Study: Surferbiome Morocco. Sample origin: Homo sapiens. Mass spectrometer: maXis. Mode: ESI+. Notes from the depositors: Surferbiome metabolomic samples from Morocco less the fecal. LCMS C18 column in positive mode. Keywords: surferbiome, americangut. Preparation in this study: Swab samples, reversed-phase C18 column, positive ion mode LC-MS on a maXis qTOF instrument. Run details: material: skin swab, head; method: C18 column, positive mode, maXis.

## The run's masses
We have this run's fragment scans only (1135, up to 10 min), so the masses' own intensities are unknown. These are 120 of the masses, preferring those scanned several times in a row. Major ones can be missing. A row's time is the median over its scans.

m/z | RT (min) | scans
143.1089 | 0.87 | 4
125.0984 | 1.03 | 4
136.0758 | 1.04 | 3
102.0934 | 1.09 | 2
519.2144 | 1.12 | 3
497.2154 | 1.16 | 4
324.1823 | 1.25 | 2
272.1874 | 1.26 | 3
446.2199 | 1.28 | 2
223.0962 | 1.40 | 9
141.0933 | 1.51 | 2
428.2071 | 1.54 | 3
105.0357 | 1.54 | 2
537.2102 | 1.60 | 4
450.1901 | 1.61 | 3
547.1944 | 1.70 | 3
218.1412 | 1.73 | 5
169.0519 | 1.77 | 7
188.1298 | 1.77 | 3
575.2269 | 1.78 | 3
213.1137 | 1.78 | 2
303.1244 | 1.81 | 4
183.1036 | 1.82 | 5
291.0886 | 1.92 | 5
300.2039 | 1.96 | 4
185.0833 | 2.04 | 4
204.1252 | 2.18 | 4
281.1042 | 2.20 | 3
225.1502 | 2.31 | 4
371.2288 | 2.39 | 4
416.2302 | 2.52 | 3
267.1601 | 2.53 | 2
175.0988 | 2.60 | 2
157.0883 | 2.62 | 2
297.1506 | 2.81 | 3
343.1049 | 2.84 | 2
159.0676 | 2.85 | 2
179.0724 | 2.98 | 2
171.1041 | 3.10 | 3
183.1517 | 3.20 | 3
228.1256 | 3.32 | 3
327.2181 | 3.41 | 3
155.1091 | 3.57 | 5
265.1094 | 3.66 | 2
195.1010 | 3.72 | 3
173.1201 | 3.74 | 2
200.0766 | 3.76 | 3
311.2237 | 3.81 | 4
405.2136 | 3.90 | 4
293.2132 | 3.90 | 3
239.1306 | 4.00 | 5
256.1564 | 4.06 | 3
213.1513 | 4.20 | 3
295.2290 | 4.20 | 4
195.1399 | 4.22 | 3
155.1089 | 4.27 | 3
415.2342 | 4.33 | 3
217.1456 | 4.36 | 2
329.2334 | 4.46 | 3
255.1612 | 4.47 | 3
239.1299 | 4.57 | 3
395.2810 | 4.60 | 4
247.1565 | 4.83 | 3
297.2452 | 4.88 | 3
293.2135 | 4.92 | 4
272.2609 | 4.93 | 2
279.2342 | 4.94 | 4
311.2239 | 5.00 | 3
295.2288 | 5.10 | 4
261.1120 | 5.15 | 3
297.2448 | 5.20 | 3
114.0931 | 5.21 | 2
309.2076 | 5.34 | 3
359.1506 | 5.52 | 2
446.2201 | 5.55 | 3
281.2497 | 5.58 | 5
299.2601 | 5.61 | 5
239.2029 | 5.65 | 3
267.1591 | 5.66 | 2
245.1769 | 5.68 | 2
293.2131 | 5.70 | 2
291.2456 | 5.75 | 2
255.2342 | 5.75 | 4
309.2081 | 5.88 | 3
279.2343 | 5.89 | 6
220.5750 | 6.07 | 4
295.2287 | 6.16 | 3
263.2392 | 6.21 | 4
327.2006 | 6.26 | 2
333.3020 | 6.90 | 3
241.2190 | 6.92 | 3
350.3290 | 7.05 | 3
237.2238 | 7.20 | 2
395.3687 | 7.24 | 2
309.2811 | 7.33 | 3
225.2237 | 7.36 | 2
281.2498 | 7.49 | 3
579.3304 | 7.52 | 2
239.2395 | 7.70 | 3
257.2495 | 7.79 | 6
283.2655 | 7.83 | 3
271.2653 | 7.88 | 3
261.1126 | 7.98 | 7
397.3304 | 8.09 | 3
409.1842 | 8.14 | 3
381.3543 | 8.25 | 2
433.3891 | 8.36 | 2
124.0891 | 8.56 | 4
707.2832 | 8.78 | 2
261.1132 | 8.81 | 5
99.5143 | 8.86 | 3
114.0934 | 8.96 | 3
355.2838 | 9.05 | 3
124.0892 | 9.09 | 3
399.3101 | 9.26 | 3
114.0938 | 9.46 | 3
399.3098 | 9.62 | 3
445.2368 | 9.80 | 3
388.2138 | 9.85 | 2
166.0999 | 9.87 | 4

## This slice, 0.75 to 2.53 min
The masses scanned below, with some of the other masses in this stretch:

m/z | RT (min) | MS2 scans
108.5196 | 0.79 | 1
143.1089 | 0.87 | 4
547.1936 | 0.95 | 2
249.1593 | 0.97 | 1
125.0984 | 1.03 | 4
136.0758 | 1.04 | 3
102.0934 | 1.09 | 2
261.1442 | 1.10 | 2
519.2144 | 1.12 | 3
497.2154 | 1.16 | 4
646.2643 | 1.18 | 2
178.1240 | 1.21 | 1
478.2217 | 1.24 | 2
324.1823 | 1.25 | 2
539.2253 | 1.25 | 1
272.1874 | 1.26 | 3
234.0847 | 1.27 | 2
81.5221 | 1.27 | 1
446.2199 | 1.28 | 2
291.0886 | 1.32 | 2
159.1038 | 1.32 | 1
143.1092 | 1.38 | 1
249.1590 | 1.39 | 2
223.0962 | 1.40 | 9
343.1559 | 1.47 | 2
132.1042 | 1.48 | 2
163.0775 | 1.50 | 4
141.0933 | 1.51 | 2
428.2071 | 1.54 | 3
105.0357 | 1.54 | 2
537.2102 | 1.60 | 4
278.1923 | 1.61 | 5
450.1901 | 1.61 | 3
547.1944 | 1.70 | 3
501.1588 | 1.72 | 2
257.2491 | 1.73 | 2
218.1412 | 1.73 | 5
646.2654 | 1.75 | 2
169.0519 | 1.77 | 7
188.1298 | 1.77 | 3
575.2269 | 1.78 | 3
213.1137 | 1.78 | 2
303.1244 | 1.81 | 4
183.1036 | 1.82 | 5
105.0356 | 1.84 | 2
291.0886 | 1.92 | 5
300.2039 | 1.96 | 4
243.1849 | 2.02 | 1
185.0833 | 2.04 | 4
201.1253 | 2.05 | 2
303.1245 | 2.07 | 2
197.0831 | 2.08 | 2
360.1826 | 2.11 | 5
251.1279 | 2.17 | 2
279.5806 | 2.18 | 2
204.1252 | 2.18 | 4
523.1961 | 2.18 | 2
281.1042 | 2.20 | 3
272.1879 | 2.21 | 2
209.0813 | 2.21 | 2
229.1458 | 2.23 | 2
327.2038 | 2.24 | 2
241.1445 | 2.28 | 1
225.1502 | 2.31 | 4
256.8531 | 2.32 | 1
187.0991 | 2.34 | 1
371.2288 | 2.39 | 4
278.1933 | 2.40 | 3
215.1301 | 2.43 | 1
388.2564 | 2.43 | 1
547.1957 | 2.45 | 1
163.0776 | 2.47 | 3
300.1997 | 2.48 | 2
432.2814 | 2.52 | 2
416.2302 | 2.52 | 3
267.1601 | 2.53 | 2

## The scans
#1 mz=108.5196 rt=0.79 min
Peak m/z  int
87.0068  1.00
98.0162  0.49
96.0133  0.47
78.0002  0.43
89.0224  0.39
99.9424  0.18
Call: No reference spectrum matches. No confident formula.

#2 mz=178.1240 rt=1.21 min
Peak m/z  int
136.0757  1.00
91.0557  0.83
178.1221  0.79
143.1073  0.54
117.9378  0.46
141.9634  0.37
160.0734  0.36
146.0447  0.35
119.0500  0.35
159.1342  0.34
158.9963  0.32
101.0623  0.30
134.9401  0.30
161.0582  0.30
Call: Tentative composition C11H16NO+.

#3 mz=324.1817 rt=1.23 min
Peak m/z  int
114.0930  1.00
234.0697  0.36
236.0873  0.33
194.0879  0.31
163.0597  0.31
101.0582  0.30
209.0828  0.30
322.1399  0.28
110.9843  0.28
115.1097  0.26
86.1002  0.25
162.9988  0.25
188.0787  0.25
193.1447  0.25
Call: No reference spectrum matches. No confident formula.

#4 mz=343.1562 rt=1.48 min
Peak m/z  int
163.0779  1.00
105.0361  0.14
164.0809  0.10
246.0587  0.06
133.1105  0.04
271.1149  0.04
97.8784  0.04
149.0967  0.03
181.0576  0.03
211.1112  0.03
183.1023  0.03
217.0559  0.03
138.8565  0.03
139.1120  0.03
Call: Tentatively Di(propylene glycol) dibenzoate, CC(COCC(C)OC(=O)c1ccccc1)OC(=O)c1ccccc1 (C20H22O5, [M+H]+). Estimated probability 0.62.
Assigned peaks:
- m/z 163.0779 C10H11O2+
Structure candidates for C20H22O5 [M+H]+, most likely first:
- Di(propylene glycol) dibenzoate, CC(COCC(C)OC(=O)c1ccccc1)OC(=O)c1ccccc1 (62%)
- 2-(2-benzoyloxypropoxy)propyl benzoate, CC(COC(=O)c1ccccc1)OCC(C)OC(=O)c1ccccc1 (6%)
- none of these (32%)

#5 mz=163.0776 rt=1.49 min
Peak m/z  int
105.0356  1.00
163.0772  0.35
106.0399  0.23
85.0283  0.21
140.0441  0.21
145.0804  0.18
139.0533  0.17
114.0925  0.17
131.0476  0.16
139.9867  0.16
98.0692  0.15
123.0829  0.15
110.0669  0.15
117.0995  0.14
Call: Tentative composition C10H11O2+. A better scan would help confirm this.

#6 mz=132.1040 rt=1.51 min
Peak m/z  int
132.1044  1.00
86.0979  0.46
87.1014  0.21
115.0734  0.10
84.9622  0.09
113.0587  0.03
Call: Ion C6H14NO2+, likely [M+H]+ of C6H13NO2; structure open. Estimated probability 0.81.
Assigned peaks:
- m/z 86.0979 C5H12N+
- m/z 132.1044 C6H14NO2+ precursor
Structure candidates for C6H13NO2 [M+H]+, most likely first:
- Leucine, CC(C)CC(N)C(=O)O (26%)
- none of these (74%)

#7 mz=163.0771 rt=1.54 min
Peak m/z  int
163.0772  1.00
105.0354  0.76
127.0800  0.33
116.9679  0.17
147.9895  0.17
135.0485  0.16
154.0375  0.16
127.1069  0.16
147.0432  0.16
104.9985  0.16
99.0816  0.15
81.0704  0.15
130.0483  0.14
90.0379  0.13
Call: Tentative composition C10H11O2+. A better scan would help confirm this.

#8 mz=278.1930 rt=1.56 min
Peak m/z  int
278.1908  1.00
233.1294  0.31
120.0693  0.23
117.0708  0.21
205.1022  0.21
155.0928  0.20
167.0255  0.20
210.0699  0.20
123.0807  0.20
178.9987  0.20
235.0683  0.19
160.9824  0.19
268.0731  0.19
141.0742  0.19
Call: Tentative composition C20H24N+. A better scan would help confirm this. Some main peaks are unassigned, so the spectrum may be mixed.

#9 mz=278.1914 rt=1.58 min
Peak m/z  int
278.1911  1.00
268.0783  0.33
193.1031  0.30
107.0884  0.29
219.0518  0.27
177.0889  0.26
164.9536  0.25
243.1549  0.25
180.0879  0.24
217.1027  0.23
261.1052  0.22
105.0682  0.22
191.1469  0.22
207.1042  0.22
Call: Tentative composition C20H24N+. A better scan would help confirm this. Some main peaks are unassigned, so the spectrum may be mixed.

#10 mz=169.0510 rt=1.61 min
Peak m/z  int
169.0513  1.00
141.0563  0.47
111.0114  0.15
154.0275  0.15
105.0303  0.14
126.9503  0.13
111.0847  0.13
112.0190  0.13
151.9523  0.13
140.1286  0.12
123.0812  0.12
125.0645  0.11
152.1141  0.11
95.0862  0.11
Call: Tentative composition C8H9O4+.

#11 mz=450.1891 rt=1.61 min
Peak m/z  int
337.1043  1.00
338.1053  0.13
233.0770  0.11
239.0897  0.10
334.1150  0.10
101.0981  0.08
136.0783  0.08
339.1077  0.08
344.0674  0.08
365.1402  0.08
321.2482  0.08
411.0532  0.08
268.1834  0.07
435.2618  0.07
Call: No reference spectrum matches. Ranked ion formulas (unconfirmed): C17H34NNaO9P+, score 0.24.

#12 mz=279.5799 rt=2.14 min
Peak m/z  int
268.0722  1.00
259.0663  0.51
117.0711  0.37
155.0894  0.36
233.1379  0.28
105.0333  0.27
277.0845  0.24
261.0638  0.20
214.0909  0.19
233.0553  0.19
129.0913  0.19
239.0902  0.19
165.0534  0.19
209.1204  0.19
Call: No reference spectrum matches. No confident formula.

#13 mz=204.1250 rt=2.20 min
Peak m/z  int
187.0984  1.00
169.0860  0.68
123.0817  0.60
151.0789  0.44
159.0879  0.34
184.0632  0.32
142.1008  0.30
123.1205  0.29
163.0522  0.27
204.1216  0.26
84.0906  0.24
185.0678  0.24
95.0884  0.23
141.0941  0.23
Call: Tentative composition C9H18NO4+.

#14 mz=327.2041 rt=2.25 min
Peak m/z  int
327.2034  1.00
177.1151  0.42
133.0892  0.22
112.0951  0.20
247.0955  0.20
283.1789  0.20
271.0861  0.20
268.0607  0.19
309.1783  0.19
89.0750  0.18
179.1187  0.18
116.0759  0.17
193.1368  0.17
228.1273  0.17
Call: Tentatively heptaethylene glycol, OCCOCCOCCOCCOCCOCCOCCO (C14H30O8, [M+H]+). Some main peaks are unassigned, so the spectrum may be mixed.

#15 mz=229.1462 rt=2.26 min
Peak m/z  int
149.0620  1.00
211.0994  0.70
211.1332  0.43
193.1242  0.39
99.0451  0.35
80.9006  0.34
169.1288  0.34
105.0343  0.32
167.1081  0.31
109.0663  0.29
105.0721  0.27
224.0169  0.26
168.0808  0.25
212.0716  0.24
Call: Composition C12H21O4+; not identified further. A better scan would help confirm this. Some main peaks are unassigned, so the spectrum may be mixed.

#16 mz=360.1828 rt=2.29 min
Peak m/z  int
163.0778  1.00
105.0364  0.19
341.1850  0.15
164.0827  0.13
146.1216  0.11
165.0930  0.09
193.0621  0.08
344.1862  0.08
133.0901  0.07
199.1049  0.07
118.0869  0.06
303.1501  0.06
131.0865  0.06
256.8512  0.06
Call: Tentative composition C20H26NO5+. Estimated probability 0.54.
Assigned peaks:
- m/z 118.0869 C5H12NO2+
- m/z 131.0865 C10H11+
- m/z 163.0778 C10H11O2+
- m/z 165.0930 C10H13O2+

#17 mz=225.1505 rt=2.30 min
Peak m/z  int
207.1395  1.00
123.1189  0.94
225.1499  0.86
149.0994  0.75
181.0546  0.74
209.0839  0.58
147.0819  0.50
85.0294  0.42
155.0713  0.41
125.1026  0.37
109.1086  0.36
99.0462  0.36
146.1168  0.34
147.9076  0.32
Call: Composition C13H21O3+; not identified further.

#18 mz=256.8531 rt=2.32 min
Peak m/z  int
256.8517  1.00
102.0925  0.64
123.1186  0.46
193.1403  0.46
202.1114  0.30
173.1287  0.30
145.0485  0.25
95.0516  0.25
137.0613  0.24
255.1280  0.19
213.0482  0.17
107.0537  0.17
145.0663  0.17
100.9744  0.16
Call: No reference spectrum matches. No confident formula.

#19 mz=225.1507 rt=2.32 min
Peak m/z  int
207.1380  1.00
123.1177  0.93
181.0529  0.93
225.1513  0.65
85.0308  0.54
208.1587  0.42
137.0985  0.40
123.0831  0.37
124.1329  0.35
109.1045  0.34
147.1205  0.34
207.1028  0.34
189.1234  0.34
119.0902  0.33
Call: Tentative composition C13H21O3+. Some main peaks are unassigned, so the spectrum may be mixed.

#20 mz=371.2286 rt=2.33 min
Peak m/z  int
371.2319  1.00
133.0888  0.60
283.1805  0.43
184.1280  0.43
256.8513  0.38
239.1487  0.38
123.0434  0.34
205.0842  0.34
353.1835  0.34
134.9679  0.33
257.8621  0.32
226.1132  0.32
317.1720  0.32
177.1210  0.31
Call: Tentative composition C16H35O9+. A better scan would help confirm this. Some main peaks are unassigned, so the spectrum may be mixed.

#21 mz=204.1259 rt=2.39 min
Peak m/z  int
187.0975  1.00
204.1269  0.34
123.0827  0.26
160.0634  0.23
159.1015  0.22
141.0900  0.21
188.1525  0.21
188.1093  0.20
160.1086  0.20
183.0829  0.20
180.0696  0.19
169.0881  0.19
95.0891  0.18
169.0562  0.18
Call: Composition C9H18NO4+; not identified further. A better scan would help confirm this.

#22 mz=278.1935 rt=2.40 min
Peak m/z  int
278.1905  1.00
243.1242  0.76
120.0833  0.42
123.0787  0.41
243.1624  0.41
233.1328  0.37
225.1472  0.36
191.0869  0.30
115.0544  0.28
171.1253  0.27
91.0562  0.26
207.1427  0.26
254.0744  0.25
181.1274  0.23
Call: Tentative composition C20H24N+. A better scan would help confirm this. Some main peaks are unassigned, so the spectrum may be mixed.

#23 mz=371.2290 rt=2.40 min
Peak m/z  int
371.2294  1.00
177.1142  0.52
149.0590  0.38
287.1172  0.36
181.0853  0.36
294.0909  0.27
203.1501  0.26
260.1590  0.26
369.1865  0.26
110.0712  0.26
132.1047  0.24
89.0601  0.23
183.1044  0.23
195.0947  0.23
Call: Composition C16H35O9+; not identified further. A better scan would help confirm this. Some main peaks are unassigned, so the spectrum may be mixed.

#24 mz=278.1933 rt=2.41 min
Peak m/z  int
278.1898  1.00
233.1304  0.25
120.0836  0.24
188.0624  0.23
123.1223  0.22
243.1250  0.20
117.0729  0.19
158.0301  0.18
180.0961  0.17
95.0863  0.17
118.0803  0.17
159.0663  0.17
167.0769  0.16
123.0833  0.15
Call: Tentative composition C20H24N+. A better scan would help confirm this. Some main peaks are unassigned, so the spectrum may be mixed.

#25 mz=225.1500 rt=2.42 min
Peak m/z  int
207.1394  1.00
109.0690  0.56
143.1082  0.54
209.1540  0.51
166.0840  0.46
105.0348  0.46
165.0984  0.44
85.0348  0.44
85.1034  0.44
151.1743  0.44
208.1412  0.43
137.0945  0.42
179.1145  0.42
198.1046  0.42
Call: Composition C13H21O3+; not identified further. Some main peaks are unassigned, so the spectrum may be mixed.

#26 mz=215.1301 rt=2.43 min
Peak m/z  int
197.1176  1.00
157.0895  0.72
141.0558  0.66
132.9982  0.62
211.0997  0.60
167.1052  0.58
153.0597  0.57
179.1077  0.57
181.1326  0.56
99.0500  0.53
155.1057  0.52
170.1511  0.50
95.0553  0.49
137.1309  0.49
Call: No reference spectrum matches. No confident formula. Neutral losses: 2 H2O to 179.1077.

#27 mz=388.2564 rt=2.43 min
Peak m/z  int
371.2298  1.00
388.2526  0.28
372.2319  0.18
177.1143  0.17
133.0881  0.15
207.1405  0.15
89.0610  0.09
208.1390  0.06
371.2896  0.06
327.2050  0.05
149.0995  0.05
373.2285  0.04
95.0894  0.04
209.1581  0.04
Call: Likely Octaethylene glycol, OCCOCCOCCOCCOCCOCCOCCOCCO (C16H34O9, [M+NH4]+). Estimated probability 0.84. Class: Organooxygen compounds.
Assigned peaks:
- m/z 89.0610 C4H9O2+ (*CCOCCO)
- m/z 133.0881 C6H13O3+ (*CCOCCOCCO)
- m/z 177.1143 C8H17O4+ (*CCOCCOCCOCCO)
- m/z 207.1405 C13H19O2+
- m/z 327.2050 C14H31O8+ (*OCCOCCOCCOCCOCCOCCOCCO)
- m/z 371.2298 C16H35O9+
Structure candidates for C16H34O9 [M+NH4]+, most likely first:
- Octaethylene glycol, OCCOCCOCCOCCOCCOCCOCCOCCO (84%)
- none of these (16%)

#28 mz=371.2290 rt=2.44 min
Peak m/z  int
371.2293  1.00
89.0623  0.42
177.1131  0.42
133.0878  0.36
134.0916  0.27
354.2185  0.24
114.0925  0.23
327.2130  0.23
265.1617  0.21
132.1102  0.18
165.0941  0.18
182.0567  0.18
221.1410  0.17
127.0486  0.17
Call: Appears at about the same time as scan 27, and together they fit one molecule, C16H34O9, as [M+NH4]+ there and [M+H]+ here. So this ion is probably C16H35O9+.

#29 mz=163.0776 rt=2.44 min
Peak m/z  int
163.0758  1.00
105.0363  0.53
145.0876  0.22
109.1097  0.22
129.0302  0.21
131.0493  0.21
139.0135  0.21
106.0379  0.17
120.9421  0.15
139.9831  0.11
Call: Tentative composition C10H11O2+. A better scan would help confirm this. Some main peaks are unassigned, so the spectrum may be mixed.

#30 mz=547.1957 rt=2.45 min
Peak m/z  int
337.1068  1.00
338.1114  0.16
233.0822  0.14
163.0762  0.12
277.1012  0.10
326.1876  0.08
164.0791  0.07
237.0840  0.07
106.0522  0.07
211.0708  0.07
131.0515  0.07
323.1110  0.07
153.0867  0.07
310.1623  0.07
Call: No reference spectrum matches. Ranked ion formulas (unconfirmed): C26H31N2O11+, score 0.09.

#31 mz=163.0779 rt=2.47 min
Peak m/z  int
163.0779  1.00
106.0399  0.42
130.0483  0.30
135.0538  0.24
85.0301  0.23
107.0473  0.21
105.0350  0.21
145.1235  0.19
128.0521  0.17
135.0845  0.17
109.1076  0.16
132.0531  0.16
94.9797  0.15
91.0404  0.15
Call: Tentative composition C10H11O2+. A better scan would help confirm this.

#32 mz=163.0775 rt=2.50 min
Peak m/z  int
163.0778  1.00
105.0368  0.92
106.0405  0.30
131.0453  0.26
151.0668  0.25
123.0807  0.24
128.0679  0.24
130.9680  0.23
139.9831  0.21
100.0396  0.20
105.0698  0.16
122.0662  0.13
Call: Composition C10H11O2+; not identified further. A better scan would help confirm this.

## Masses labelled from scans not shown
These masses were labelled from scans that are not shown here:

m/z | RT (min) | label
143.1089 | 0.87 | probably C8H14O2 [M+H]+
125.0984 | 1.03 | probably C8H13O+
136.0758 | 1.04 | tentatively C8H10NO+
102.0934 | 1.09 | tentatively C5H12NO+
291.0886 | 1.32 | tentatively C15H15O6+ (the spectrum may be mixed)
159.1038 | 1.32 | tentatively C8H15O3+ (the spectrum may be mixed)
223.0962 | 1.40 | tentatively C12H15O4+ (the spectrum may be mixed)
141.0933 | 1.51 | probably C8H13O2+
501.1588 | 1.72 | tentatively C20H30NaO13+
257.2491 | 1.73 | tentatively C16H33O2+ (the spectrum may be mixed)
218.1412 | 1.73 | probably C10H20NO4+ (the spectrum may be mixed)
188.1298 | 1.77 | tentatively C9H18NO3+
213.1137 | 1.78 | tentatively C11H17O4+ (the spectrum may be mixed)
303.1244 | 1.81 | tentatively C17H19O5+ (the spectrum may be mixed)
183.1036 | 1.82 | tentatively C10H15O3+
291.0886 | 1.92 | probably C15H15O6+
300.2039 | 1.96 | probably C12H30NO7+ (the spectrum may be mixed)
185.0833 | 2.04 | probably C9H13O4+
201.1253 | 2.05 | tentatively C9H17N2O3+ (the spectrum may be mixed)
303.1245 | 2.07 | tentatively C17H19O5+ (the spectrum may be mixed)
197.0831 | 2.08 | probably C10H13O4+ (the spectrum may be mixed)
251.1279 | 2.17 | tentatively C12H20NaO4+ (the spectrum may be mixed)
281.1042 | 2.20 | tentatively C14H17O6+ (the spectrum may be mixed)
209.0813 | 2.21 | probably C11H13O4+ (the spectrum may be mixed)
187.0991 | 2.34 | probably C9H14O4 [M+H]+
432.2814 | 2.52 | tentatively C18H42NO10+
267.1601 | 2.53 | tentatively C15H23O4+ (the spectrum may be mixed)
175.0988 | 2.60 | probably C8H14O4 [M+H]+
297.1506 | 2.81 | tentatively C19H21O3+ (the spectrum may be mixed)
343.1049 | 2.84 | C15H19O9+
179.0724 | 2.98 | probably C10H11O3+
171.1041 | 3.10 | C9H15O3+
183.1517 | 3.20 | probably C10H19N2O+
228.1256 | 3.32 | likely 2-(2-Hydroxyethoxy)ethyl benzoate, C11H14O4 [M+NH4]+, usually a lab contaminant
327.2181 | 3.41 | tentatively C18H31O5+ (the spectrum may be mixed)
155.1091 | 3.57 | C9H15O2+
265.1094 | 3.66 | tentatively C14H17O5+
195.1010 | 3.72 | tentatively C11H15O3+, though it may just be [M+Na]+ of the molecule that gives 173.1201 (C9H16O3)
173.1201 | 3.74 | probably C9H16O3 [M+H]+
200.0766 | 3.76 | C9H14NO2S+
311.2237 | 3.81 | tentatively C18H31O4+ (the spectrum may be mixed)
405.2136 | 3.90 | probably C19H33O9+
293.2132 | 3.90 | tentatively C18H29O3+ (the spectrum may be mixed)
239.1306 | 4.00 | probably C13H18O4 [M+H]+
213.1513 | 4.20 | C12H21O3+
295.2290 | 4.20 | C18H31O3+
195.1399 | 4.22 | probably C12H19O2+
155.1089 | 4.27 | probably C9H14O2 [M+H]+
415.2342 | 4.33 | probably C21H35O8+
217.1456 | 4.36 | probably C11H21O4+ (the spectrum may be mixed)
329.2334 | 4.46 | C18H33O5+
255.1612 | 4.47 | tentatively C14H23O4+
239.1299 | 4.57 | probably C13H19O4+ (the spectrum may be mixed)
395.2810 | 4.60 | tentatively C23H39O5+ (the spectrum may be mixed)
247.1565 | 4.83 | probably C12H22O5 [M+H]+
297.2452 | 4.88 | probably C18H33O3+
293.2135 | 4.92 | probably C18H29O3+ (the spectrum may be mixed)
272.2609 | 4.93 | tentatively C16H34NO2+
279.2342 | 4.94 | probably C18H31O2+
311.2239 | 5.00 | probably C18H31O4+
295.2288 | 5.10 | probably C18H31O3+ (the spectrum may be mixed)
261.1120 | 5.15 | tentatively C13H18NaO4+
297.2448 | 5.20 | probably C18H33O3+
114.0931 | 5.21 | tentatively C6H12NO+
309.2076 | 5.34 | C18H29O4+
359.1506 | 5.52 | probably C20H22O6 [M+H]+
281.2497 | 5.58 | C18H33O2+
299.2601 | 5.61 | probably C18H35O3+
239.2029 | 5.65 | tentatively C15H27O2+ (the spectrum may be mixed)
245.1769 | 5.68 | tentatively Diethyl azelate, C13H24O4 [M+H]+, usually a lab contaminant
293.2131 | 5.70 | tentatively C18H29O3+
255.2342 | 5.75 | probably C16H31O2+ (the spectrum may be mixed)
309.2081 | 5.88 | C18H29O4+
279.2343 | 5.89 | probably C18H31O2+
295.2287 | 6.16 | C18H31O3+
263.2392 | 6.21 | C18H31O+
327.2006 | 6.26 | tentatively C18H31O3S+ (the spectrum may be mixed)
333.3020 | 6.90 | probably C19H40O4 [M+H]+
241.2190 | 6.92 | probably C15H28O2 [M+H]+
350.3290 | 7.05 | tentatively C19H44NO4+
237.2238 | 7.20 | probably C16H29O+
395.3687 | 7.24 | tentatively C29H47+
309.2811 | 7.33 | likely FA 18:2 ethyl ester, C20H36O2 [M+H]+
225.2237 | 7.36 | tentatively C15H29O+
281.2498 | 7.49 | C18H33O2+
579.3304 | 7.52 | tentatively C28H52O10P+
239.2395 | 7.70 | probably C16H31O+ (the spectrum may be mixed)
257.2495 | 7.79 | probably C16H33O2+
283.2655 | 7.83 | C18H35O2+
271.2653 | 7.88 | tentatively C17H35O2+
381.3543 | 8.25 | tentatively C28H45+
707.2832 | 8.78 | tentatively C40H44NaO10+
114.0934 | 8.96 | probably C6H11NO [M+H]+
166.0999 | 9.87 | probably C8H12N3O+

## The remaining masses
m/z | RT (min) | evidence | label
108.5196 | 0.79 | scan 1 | unassigned
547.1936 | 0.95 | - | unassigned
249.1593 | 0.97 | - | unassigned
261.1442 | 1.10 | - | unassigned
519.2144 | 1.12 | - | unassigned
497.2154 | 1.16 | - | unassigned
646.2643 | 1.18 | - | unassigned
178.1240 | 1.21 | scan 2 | tentatively C11H16NO+
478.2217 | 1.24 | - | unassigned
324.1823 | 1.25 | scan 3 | unassigned
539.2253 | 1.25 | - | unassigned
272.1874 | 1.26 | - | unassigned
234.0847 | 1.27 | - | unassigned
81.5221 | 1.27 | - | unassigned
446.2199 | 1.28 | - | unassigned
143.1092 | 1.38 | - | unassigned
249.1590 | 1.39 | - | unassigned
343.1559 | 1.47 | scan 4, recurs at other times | tentatively Di(propylene glycol) dibenzoate, C20H22O5 [M+H]+, usually a lab contaminant (perhaps background, or a peak's tail)
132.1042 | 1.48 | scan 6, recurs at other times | probably C6H13NO2 [M+H]+ (perhaps background, or a peak's tail)
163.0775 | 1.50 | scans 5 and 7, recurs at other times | tentatively C10H11O2+ (perhaps background, or a peak's tail)
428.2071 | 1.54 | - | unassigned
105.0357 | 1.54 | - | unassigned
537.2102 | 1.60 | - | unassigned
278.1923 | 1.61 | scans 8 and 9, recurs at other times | tentatively C20H24N+ (the spectrum may be mixed) (perhaps background, or a peak's tail)
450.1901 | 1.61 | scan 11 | unassigned
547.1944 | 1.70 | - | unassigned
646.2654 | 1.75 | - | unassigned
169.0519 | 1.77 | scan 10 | tentatively C8H9O4+
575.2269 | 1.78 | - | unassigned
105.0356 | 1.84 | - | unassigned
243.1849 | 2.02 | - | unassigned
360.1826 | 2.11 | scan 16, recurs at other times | tentatively C20H26NO5+ (perhaps background, or a peak's tail)
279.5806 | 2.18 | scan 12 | unassigned
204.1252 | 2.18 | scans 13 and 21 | tentatively C9H18NO4+
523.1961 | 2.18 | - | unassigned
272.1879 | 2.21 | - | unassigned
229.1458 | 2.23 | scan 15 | probably C12H21O4+ (the spectrum may be mixed)
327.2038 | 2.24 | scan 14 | tentatively heptaethylene glycol, C14H30O8 [M+H]+ (the spectrum may be mixed), usually a lab contaminant
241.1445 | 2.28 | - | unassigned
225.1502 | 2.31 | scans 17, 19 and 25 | probably C13H21O3+
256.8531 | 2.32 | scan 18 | unassigned
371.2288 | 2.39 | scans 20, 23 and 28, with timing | probably [M+H]+ of the molecule that gives 388.2564 (likely Octaethylene glycol), usually a lab contaminant
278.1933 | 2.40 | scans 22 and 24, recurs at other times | tentatively C20H24N+ (the spectrum may be mixed) (perhaps background, or a peak's tail)
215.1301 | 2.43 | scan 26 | unassigned
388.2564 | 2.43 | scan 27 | likely Octaethylene glycol, C16H34O9 [M+NH4]+, usually a lab contaminant
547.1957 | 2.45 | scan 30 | unassigned
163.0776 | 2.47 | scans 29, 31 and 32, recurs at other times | tentatively C10H11O2+ (the spectrum may be mixed) (perhaps background, or a peak's tail)
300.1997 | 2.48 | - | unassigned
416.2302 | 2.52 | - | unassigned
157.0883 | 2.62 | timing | probably [M+H-H2O]+ of the molecule that gives 175.0988 (C8H14O4)
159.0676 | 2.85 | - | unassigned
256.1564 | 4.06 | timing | probably [M+NH4]+ of the molecule that gives 239.1306 (C13H18O4)
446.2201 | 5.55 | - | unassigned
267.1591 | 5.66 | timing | probably [M+Na]+ of the molecule that gives 245.1769 (tentatively Diethyl azelate), usually a lab contaminant
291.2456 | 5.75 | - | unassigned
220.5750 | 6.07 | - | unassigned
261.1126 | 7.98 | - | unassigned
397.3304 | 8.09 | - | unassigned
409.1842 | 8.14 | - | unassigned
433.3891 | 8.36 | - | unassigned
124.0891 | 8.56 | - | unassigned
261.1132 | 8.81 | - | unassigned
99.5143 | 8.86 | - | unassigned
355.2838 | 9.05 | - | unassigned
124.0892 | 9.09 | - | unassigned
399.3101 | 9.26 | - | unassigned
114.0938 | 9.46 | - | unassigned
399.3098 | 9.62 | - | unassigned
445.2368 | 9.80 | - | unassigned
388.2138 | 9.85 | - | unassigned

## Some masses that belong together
- At 2.43 min, 2 masses probably come from one molecule, likely Octaethylene glycol (C16H34O9), usually a lab contaminant: 388.2564 [M+NH4]+ and 371.2288 [M+H]+.
- At 2.60 min, 2 masses probably come from one molecule, C8H14O4: 175.0988 [M+H]+ and 157.0883 [M+H-H2O]+.
- At 4.00 min, 2 masses probably come from one molecule, C13H18O4: 239.1306 [M+H]+ and 256.1564 [M+NH4]+.
- At 5.68 min, 2 masses probably come from one molecule, tentatively Diethyl azelate (C13H24O4), usually a lab contaminant: 245.1769 [M+H]+ and 267.1591 [M+Na]+.